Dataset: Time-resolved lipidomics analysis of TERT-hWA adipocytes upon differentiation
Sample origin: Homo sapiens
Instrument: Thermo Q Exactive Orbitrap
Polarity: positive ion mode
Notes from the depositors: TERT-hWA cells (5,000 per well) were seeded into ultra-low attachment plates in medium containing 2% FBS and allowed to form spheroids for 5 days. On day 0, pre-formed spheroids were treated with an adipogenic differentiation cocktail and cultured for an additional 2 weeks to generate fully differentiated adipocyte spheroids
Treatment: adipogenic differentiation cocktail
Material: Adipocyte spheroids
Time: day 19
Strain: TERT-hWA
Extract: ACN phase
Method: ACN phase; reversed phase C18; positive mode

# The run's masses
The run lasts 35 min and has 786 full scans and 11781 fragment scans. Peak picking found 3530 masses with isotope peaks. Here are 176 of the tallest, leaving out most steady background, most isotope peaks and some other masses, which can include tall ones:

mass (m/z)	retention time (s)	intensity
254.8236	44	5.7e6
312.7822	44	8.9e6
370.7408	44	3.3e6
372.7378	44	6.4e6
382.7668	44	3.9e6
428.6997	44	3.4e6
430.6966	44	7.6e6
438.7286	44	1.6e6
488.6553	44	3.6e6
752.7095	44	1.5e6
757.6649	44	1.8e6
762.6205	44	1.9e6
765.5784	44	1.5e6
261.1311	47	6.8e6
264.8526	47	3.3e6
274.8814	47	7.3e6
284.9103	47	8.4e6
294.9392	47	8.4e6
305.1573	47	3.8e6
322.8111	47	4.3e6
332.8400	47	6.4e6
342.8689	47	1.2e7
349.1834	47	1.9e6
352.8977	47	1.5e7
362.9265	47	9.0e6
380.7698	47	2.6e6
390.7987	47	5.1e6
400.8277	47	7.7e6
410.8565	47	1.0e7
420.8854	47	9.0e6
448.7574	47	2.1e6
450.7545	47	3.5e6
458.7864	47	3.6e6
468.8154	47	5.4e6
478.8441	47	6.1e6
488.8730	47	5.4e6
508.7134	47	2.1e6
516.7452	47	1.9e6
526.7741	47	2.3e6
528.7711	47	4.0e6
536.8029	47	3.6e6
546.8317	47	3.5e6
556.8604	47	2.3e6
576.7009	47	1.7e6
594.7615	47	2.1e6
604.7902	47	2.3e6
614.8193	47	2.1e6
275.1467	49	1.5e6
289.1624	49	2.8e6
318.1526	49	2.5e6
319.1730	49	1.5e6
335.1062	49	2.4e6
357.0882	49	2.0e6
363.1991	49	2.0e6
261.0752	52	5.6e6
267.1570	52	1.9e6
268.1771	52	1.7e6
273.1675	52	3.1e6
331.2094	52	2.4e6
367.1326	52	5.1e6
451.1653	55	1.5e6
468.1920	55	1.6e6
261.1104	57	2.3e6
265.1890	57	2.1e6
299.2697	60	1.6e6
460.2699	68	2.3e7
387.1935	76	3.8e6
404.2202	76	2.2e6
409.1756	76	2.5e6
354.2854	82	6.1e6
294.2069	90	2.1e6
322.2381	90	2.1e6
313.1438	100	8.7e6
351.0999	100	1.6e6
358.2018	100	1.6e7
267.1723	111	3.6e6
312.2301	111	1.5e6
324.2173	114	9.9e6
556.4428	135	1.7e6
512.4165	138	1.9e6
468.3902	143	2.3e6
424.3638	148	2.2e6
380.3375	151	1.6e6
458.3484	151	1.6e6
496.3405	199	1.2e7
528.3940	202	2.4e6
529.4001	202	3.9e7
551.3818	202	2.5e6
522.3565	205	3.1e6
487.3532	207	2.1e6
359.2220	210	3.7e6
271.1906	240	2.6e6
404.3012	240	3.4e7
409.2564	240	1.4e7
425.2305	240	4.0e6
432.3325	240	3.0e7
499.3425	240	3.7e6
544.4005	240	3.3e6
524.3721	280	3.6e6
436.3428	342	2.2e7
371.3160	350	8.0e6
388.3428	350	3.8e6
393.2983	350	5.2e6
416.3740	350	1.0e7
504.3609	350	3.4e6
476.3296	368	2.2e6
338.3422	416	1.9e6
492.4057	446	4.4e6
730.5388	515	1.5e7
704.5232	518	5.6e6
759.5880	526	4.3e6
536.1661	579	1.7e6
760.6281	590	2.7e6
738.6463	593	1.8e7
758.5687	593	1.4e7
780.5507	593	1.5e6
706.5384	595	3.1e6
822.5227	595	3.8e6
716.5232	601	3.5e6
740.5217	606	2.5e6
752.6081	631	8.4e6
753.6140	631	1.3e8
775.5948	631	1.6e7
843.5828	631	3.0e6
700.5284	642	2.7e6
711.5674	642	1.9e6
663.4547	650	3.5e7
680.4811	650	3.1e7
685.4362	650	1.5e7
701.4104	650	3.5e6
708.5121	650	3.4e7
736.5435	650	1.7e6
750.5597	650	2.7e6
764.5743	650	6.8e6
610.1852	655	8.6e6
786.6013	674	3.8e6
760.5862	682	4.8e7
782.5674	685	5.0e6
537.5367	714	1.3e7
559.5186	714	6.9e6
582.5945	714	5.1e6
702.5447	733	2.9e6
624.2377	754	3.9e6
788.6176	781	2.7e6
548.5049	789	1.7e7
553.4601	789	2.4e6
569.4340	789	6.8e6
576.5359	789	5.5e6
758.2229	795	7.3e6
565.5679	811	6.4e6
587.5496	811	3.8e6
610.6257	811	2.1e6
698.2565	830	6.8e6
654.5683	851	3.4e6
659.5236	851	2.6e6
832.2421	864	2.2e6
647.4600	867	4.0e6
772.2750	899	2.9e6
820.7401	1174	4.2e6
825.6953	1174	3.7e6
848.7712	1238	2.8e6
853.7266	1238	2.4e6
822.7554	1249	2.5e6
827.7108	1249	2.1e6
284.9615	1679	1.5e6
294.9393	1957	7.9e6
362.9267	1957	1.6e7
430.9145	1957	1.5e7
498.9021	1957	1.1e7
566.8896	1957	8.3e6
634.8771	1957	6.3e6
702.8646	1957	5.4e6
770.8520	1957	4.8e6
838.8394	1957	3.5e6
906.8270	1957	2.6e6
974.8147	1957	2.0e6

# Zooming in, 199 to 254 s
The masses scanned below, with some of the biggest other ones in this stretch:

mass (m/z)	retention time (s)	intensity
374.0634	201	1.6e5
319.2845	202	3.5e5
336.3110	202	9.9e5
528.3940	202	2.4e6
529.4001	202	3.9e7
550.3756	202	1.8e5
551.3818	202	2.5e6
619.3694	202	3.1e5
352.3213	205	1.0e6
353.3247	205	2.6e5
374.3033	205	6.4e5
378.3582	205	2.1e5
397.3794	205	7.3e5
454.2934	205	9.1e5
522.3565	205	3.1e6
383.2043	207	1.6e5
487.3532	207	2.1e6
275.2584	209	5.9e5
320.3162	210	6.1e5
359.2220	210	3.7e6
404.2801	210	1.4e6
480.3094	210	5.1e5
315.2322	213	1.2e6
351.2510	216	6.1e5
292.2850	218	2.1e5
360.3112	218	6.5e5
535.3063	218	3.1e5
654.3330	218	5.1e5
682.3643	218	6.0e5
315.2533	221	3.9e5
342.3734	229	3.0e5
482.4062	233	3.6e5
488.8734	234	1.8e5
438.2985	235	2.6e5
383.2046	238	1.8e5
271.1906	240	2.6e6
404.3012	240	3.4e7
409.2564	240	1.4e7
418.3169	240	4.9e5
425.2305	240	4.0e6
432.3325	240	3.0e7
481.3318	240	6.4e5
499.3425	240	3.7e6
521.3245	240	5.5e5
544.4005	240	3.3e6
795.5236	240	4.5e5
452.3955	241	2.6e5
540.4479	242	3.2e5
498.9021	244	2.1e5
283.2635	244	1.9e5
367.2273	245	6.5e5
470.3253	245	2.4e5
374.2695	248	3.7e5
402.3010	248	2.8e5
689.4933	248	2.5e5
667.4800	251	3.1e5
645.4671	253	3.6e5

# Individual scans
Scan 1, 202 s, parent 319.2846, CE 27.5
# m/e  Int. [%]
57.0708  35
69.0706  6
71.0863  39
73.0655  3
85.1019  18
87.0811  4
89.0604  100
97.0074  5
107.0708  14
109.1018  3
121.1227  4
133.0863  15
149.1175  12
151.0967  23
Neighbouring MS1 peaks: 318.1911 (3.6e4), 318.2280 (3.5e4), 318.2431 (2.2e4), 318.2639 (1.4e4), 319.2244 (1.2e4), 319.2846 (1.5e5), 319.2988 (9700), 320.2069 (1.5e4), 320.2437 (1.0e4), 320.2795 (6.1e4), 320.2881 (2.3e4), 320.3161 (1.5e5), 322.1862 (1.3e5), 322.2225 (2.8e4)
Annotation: C18H39O4+; most likely C18H38O4 as [M+H]+. No structure assigned. Class: Organooxygen compounds.
Peak formulas, by exact mass: m/z 151.0967 C6H15O4+; m/z 149.1175 C7H17O3+; m/z 107.0708 C4H11O3+; m/z 87.0811 C5H11O+; m/z 85.1019 C6H13+; m/z 71.0863 C5H11+; m/z 69.0706 C5H9+; m/z 57.0708 C4H9+

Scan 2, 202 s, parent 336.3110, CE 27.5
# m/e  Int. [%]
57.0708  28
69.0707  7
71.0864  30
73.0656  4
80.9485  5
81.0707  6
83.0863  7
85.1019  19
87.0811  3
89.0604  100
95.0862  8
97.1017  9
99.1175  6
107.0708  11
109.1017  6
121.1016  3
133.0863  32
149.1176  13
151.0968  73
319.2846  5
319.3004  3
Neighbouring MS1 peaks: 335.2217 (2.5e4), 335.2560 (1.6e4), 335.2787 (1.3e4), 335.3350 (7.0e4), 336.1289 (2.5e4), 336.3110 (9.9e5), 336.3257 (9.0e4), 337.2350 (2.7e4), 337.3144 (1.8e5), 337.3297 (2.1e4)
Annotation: Elutes with scan 1, and together they fit one molecule, C18H38O4, as [M+H]+ there and [M+NH4]+ here. [M+NH4]+ of C18H38O4; probably Triethylene Glycol Monododecyl Ether, CCCCCCCCCCCCOCCOCCOCCO or a near isomer. Class: Organooxygen compounds.
Peak formulas, by exact mass: m/z 319.2846 C18H39O4+ (loss of NH3); m/z 151.0968 C6H15O4+; m/z 149.1176 C7H17O3+; m/z 109.1017 C8H13+; m/z 107.0708 C4H11O3+; m/z 99.1175 C7H15+; m/z 97.1017 C7H13+; m/z 95.0862 C7H11+; m/z 85.1019 C6H13+; m/z 83.0863 C6H11+; m/z 81.0707 C6H9+; m/z 73.0656 C4H9O+; m/z 71.0864 C5H11+; m/z 69.0707 C5H9+; m/z 57.0708 C4H9+

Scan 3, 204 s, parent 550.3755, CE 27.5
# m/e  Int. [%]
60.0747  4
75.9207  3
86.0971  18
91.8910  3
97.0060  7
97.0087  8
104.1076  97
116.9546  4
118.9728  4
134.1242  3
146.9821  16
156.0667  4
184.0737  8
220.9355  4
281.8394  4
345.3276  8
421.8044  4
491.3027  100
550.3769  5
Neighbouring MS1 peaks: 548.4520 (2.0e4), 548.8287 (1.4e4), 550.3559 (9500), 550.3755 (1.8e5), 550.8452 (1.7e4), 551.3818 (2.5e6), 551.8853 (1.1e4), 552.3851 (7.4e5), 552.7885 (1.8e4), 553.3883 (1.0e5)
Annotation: Mass differences fit C3H9N to 491.3027. Fragments with one fitting formula: 104.1076 C5H14NO+, 86.0971 C5H12N+. No formula scored well. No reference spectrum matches.

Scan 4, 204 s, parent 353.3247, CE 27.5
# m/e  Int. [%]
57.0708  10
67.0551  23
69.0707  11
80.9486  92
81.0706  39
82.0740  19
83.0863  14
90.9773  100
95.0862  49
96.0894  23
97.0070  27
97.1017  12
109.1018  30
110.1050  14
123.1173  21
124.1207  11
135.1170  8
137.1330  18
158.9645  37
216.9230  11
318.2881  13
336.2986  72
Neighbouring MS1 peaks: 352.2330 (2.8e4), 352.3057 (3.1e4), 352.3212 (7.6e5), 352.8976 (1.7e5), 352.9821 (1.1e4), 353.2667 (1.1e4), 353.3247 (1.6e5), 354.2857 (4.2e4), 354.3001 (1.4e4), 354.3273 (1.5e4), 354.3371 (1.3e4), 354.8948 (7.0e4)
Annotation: The ion is C22H42NO2+. What was isolated is the M+1 isotope of that ion. The spectrum may be mixed.

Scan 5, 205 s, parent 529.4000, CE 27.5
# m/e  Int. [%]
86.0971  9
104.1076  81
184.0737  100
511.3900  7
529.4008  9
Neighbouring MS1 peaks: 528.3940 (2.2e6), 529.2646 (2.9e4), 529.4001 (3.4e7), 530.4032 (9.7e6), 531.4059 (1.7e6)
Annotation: Formula candidates: C32H53N2O4+, score 0.78. Top candidate: [M+H]+ of C32H52N2O4. Under C32H53N2O4+: assigned ions: 511.3900 C32H51N2O3+, 104.1076 C5H14NO+, 86.0971 C5H12N+. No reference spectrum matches.

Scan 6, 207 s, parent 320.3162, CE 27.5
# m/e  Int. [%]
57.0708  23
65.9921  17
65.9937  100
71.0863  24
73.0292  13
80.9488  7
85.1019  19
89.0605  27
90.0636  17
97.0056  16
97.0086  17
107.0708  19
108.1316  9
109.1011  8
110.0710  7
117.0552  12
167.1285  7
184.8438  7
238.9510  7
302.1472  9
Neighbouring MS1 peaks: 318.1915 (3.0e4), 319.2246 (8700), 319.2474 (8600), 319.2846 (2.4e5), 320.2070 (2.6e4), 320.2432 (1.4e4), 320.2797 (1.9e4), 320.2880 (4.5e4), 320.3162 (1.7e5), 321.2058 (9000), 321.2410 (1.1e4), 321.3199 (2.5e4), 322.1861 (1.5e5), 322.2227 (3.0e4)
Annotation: Best ion formula, uncertain: C18H42NO3+. This scan alone may not settle the call. Some main peaks are unassigned, so the spectrum may be mixed.

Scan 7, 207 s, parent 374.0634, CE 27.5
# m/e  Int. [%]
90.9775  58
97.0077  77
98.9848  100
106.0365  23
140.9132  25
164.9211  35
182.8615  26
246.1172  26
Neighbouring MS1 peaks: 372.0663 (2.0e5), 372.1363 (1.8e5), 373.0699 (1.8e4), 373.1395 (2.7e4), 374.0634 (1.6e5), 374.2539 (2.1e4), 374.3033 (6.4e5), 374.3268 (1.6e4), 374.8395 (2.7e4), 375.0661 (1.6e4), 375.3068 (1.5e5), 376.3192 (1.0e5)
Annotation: Likely inorganic or metal-containing ion. This scan alone may not settle the call. The spectrum may be mixed.

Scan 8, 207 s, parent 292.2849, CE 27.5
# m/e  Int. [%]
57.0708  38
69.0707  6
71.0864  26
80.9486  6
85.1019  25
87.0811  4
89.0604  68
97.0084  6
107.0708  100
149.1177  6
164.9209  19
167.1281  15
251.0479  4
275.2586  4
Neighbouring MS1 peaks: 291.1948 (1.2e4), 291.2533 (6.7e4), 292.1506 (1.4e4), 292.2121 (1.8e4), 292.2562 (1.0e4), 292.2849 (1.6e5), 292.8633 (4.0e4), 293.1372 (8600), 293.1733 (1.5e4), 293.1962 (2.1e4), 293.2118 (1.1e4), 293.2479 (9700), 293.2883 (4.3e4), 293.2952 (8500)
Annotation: C16H38NO3+; most likely C16H34O3 as [M+NH4]+. No structure assigned. Class: Organooxygen compounds.
Structure candidates for C16H34O3 [M+NH4]+, most likely first: 48% 2-(2-dodecoxyethoxy)ethanol, CCCCCCCCCCCCOCCOCCO; 52% other
Peak formulas, by exact mass: m/z 149.1177 C7H17O3+; m/z 107.0708 C4H11O3+; m/z 85.1019 C6H13+; m/z 71.0864 C5H11+; m/z 69.0707 C5H9+; m/z 57.0708 C4H9+

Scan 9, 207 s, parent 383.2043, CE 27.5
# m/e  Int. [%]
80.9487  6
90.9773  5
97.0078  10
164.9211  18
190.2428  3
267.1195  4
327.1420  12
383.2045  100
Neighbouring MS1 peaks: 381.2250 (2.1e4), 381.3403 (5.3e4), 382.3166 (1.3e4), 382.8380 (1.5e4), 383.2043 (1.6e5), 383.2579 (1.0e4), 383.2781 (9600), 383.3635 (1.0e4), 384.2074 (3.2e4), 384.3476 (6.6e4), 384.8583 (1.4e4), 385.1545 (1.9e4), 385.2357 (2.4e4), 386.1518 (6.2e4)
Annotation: Best ion formula, uncertain: C18H32NaO7+.

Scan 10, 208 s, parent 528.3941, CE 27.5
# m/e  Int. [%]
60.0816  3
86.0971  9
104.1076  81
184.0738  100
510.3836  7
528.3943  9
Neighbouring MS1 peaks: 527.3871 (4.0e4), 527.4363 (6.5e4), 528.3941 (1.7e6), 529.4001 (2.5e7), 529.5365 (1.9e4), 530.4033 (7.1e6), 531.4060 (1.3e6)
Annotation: Fragments with one fitting formula: 104.1076 C5H14NO+, 86.0971 C5H12N+. No formula scored well. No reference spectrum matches.

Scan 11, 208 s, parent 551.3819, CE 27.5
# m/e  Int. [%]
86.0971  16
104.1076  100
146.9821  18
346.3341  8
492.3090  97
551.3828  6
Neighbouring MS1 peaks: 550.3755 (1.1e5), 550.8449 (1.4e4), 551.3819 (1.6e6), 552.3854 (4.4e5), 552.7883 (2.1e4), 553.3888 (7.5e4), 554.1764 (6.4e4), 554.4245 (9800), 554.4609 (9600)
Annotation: Mass differences fit C3H9N to 492.3090. Fragments with one fitting formula: 104.1076 C5H14NO+, 86.0971 C5H12N+. No formula scored well. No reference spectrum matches.

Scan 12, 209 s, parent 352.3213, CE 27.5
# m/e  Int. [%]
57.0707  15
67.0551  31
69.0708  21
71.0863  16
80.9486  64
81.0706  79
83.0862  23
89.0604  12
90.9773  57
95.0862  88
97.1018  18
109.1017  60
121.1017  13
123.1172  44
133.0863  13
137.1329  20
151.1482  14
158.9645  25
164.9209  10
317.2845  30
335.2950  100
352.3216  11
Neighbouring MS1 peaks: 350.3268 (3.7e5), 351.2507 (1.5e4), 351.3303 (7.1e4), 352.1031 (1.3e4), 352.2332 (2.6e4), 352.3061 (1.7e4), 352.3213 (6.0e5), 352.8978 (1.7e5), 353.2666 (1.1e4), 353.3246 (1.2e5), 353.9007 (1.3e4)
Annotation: Likely the lipid FA 22:3 (C22H38O2, [M+NH4]+).
Peak formulas, by exact mass: m/z 352.3216 precursor; m/z 335.2950 C22H39O2+ (loss of NH3); m/z 317.2845 C22H37O+ (loss of H2O + NH3); m/z 151.1482 C11H19+; m/z 137.1329 C10H17+; m/z 123.1172 C9H15+; m/z 121.1017 C9H13+; m/z 109.1017 C8H13+; m/z 97.1018 C7H13+; m/z 95.0862 C7H11+; m/z 83.0862 C6H11+; m/z 81.0706 C6H9+; m/z 71.0863 C5H11+; m/z 69.0708 C5H9+; m/z 67.0551 C5H7+; m/z 57.0707 C4H9+

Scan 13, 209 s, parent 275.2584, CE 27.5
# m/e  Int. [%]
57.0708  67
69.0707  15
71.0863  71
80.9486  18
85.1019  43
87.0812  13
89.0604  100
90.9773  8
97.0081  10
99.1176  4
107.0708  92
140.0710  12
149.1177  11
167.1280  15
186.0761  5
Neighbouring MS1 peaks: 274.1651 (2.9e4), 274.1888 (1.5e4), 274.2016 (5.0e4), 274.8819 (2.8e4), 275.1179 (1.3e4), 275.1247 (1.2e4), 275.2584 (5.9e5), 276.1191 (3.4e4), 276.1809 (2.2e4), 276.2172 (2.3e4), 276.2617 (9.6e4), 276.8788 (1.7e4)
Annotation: [M+H]+ of C16H34O3; probably 2-(2-dodecoxyethoxy)ethanol, CCCCCCCCCCCCOCCOCCO or a near isomer. Class: Organooxygen compounds.
Peak formulas, by exact mass: m/z 149.1177 C7H17O3+; m/z 107.0708 C4H11O3+; m/z 99.1176 C7H15+; m/z 87.0812 C5H11O+; m/z 85.1019 C6H13+; m/z 71.0863 C5H11+; m/z 69.0707 C5H9+; m/z 57.0708 C4H9+

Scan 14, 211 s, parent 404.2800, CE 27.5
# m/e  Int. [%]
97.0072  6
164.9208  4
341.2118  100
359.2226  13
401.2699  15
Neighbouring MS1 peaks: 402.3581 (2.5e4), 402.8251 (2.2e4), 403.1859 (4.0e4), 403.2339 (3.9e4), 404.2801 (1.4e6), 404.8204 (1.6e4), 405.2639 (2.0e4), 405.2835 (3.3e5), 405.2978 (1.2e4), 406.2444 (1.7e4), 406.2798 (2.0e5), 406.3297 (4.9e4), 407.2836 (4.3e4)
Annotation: Best ion formula, uncertain: C24H38NO4+.
Peak formulas, by exact mass: m/z 359.2226 C22H31O4+ (loss of C2H7N); m/z 341.2118 C22H29O3+

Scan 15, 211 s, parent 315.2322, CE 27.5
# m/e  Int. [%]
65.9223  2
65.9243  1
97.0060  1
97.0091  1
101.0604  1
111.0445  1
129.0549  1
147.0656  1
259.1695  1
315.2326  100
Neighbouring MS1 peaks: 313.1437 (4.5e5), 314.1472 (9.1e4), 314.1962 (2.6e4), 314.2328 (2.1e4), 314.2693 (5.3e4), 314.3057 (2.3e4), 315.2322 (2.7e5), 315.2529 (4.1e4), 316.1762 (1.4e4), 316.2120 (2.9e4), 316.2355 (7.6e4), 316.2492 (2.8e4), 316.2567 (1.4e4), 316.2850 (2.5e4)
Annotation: The ion is C21H31O2+. This scan alone may not settle the call.

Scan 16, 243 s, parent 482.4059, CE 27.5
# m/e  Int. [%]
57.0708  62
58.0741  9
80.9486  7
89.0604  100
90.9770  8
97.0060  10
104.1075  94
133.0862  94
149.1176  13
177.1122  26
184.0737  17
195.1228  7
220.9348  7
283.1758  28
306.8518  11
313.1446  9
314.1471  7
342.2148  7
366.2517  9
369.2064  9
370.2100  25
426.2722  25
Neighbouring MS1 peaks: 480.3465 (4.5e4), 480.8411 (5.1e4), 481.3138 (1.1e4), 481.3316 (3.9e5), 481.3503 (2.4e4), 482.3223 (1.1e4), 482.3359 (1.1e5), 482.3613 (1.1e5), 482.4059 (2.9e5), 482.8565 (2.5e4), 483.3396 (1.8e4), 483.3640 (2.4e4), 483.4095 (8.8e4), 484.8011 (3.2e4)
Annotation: Best ion formula, uncertain: C25H56NO7+.
Peak formulas, by exact mass: m/z 283.1758 C12H27O7+; m/z 195.1228 C8H19O5+; m/z 149.1176 C7H17O3+; m/z 57.0708 C4H9+

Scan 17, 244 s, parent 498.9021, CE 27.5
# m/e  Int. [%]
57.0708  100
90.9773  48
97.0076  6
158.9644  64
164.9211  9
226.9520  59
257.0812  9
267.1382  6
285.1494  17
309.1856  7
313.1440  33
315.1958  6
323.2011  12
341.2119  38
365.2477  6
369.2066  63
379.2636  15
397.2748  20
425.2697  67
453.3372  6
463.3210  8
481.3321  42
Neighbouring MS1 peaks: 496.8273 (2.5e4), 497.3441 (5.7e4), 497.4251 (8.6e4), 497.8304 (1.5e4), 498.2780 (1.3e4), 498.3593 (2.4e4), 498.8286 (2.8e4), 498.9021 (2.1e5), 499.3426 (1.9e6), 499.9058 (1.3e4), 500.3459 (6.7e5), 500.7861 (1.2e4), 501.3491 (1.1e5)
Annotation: Likely salt cluster ion. This scan alone may not settle the call. The spectrum may be mixed.

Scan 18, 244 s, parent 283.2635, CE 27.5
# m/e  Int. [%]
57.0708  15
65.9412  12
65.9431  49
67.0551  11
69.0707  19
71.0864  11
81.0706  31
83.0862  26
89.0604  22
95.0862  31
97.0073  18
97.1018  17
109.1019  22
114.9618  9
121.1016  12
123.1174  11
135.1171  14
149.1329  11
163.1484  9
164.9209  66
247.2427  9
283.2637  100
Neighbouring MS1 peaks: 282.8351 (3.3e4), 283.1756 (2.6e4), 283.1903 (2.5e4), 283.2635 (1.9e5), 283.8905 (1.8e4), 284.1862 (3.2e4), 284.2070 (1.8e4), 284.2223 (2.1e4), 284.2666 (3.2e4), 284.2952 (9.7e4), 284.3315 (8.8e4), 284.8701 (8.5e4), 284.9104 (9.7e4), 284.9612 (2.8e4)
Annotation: C18H35O2+; most likely C18H34O2 as [M+H]+. No structure assigned.
Peak formulas, by exact mass: m/z 283.2637 precursor; m/z 247.2427 C18H31+ (loss of 2 H2O); m/z 149.1329 C11H17+; m/z 135.1171 C10H15+; m/z 123.1174 C9H15+; m/z 121.1016 C9H13+; m/z 109.1019 C8H13+; m/z 97.1018 C7H13+; m/z 95.0862 C7H11+; m/z 83.0862 C6H11+; m/z 81.0706 C6H9+; m/z 71.0864 C5H11+; m/z 69.0707 C5H9+; m/z 67.0551 C5H7+; m/z 57.0708 C4H9+

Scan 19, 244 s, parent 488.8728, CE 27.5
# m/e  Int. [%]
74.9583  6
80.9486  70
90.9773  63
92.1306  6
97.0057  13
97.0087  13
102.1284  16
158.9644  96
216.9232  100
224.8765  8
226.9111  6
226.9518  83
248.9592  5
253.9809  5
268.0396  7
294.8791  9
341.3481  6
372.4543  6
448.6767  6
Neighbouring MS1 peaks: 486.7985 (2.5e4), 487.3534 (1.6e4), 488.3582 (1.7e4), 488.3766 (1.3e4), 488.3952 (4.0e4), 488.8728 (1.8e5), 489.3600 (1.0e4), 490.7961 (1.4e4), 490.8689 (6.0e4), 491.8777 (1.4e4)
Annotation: Likely inorganic or metal-containing ion.

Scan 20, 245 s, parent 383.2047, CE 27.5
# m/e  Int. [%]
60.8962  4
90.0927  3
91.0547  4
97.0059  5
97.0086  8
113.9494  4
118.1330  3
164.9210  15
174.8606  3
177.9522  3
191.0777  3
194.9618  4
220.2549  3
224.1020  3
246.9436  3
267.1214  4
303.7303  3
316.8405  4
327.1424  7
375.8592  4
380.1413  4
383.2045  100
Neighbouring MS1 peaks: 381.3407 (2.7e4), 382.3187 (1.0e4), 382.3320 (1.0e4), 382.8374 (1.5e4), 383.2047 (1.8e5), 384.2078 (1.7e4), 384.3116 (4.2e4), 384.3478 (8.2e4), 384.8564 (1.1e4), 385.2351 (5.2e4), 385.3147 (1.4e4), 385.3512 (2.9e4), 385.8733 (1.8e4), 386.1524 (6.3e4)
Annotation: Best ion formula, uncertain: C18H32NaO7+.

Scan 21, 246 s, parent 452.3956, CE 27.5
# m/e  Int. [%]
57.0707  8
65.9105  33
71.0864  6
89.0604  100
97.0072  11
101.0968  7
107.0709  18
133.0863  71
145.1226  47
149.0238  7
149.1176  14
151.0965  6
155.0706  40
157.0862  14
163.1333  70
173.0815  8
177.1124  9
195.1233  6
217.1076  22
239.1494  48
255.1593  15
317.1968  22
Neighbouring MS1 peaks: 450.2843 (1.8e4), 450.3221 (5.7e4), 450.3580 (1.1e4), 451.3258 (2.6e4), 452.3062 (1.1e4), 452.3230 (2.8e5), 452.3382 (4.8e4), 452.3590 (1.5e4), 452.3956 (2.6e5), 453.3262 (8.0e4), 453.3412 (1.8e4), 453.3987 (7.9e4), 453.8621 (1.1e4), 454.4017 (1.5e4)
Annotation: C24H54NO6+; most likely C24H50O6 as [M+NH4]+. No structure assigned. The spectrum may be mixed.
Structure candidates for C24H50O6 [M+NH4]+, most likely first: 19% CCCCCCCCCCCCCCOCCOCCOCCOCCOCCO; 9% CCCCCCCCCCOCCOCCOCCOCCOCCOCCCC; 72% other
Peak formulas, by exact mass: m/z 239.1494 C10H23O6+; m/z 195.1233 C8H19O5+; m/z 173.0815 C8H13O4+; m/z 163.1333 C8H19O3+; m/z 157.0862 C8H13O3+; m/z 155.0706 C8H11O3+; m/z 151.0965 C6H15O4+; m/z 149.1176 C7H17O3+; m/z 145.1226 C8H17O2+; m/z 107.0709 C4H11O3+; m/z 101.0968 C6H13O+; m/z 71.0864 C5H11+; m/z 57.0707 C4H9+

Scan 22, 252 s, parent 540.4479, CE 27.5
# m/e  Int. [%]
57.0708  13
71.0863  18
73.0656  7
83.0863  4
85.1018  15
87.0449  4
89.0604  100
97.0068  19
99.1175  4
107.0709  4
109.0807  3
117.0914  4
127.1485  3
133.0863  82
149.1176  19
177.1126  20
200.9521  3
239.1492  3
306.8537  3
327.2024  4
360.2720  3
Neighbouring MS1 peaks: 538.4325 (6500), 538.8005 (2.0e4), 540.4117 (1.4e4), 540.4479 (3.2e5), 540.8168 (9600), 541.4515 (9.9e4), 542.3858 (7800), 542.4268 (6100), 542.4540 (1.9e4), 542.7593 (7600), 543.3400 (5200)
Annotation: Tentatively CCCCCCCCCCCCCCOCCOCCOCCOCCOCCOCCOCCO or a related isomer (C28H58O8, [M+NH4]+). Class: Organooxygen compounds.
Peak formulas, by exact mass: m/z 327.2024 C14H31O8+; m/z 149.1176 C7H17O3+; m/z 99.1175 C7H15+; m/z 87.0449 C4H7O2+; m/z 85.1018 C6H13+; m/z 73.0656 C4H9O+; m/z 71.0863 C5H11+; m/z 57.0708 C4H9+

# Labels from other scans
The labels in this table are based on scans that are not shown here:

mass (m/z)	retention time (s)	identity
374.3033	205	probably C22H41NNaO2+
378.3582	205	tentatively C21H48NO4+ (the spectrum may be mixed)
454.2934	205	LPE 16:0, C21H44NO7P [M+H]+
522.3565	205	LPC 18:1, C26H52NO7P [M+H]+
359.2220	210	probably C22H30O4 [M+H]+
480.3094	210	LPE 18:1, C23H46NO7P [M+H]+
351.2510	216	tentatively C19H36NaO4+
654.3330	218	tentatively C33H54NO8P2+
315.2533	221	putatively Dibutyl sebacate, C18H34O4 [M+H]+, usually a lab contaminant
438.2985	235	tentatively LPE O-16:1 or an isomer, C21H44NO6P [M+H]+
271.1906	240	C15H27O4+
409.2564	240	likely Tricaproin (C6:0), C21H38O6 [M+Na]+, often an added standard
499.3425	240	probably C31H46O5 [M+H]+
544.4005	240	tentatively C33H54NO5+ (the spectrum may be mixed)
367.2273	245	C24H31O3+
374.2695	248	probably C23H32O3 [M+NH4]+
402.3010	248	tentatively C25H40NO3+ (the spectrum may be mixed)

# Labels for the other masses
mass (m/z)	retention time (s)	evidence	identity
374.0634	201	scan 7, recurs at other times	probably an inorganic or metal-containing ion (perhaps background, or a peak's tail)
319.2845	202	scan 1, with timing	probably [M+H]+ of the molecule that gives 336.3110 (likely Triethylene Glycol Monododecyl Ether or an isomer), usually a lab contaminant
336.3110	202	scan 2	likely Triethylene Glycol Monododecyl Ether or an isomer, C18H38O4 [M+NH4]+, usually a lab contaminant
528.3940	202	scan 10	unassigned
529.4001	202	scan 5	unassigned
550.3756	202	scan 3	unassigned
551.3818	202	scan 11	unassigned
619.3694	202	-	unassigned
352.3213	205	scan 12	likely FA 22:3, C22H38O2 [M+NH4]+
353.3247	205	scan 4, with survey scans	probably an isotope peak of 352.3213
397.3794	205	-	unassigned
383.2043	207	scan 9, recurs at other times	tentatively C18H32NaO7+ (perhaps background, or a peak's tail)
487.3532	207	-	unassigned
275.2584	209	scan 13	likely 2-(2-dodecoxyethoxy)ethanol or an isomer, C16H34O3 [M+H]+, usually a lab contaminant
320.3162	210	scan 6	tentatively C18H42NO3+ (the spectrum may be mixed)
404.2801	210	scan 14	tentatively C24H38NO4+
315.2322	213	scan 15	probably C21H31O2+
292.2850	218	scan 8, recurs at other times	probably C16H34O3 [M+NH4]+ (perhaps background, or a peak's tail)
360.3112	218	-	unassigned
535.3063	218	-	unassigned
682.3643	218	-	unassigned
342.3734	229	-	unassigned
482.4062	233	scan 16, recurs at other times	tentatively C25H56NO7+ (perhaps background, or a peak's tail)
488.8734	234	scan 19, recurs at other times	probably an inorganic or metal-containing ion (perhaps background, or a peak's tail)
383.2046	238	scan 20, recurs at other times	tentatively C18H32NaO7+ (perhaps background, or a peak's tail)
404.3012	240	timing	probably [M+NH4]+ of the molecule that gives 409.2564 (likely Tricaproin (C6:0)), often an added standard
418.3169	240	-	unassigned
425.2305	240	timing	probably [M+K]+ of the molecule that gives 409.2564 (likely Tricaproin (C6:0)), often an added standard
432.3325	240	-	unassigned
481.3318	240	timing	probably [M+H-H2O]+ of the molecule that gives 499.3425 (C31H46O5)
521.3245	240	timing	probably [M+Na]+ of the molecule that gives 499.3425 (C31H46O5)
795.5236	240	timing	probably [2M+Na]+ of the molecule that gives 409.2564 (likely Tricaproin (C6:0)), often an added standard
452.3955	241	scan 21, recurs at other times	probably C24H50O6 [M+NH4]+ (the spectrum may be mixed) (perhaps background, or a peak's tail)
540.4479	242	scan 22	tentatively CCCCCCCCCCCCCCOCCOCCOCCOCCOCCOCCOCCO or an isomer, C28H58O8 [M+NH4]+, usually a lab contaminant
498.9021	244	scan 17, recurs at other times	probably a salt cluster ion (perhaps background, or a peak's tail)
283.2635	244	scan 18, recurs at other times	probably C18H34O2 [M+H]+ (perhaps background, or a peak's tail)
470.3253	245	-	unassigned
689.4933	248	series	probably a PEG-type polymer or detergent, one of a series with steps of C2H4O
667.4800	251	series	probably a PEG-type polymer or detergent, one of a series with steps of C2H4O
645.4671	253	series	probably a PEG-type polymer or detergent, one of a series with steps of C2H4O

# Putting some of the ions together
- At 202 s, 2 masses probably come from one molecule, likely Triethylene Glycol Monododecyl Ether or an isomer (C18H38O4), usually a lab contaminant: 336.3110 [M+NH4]+ and 319.2845 [M+H]+.
- At 240 s, 4 masses probably come from one molecule, likely Tricaproin (C6:0) (C21H38O6), often an added standard: 409.2564 [M+Na]+, 404.3012 [M+NH4]+, 425.2305 [M+K]+ and 795.5236 [2M+Na]+.
- At 240 s, 3 masses probably come from one molecule, C31H46O5: 499.3425 [M+H]+, 521.3245 [M+Na]+ and 481.3318 [M+H-H2O]+.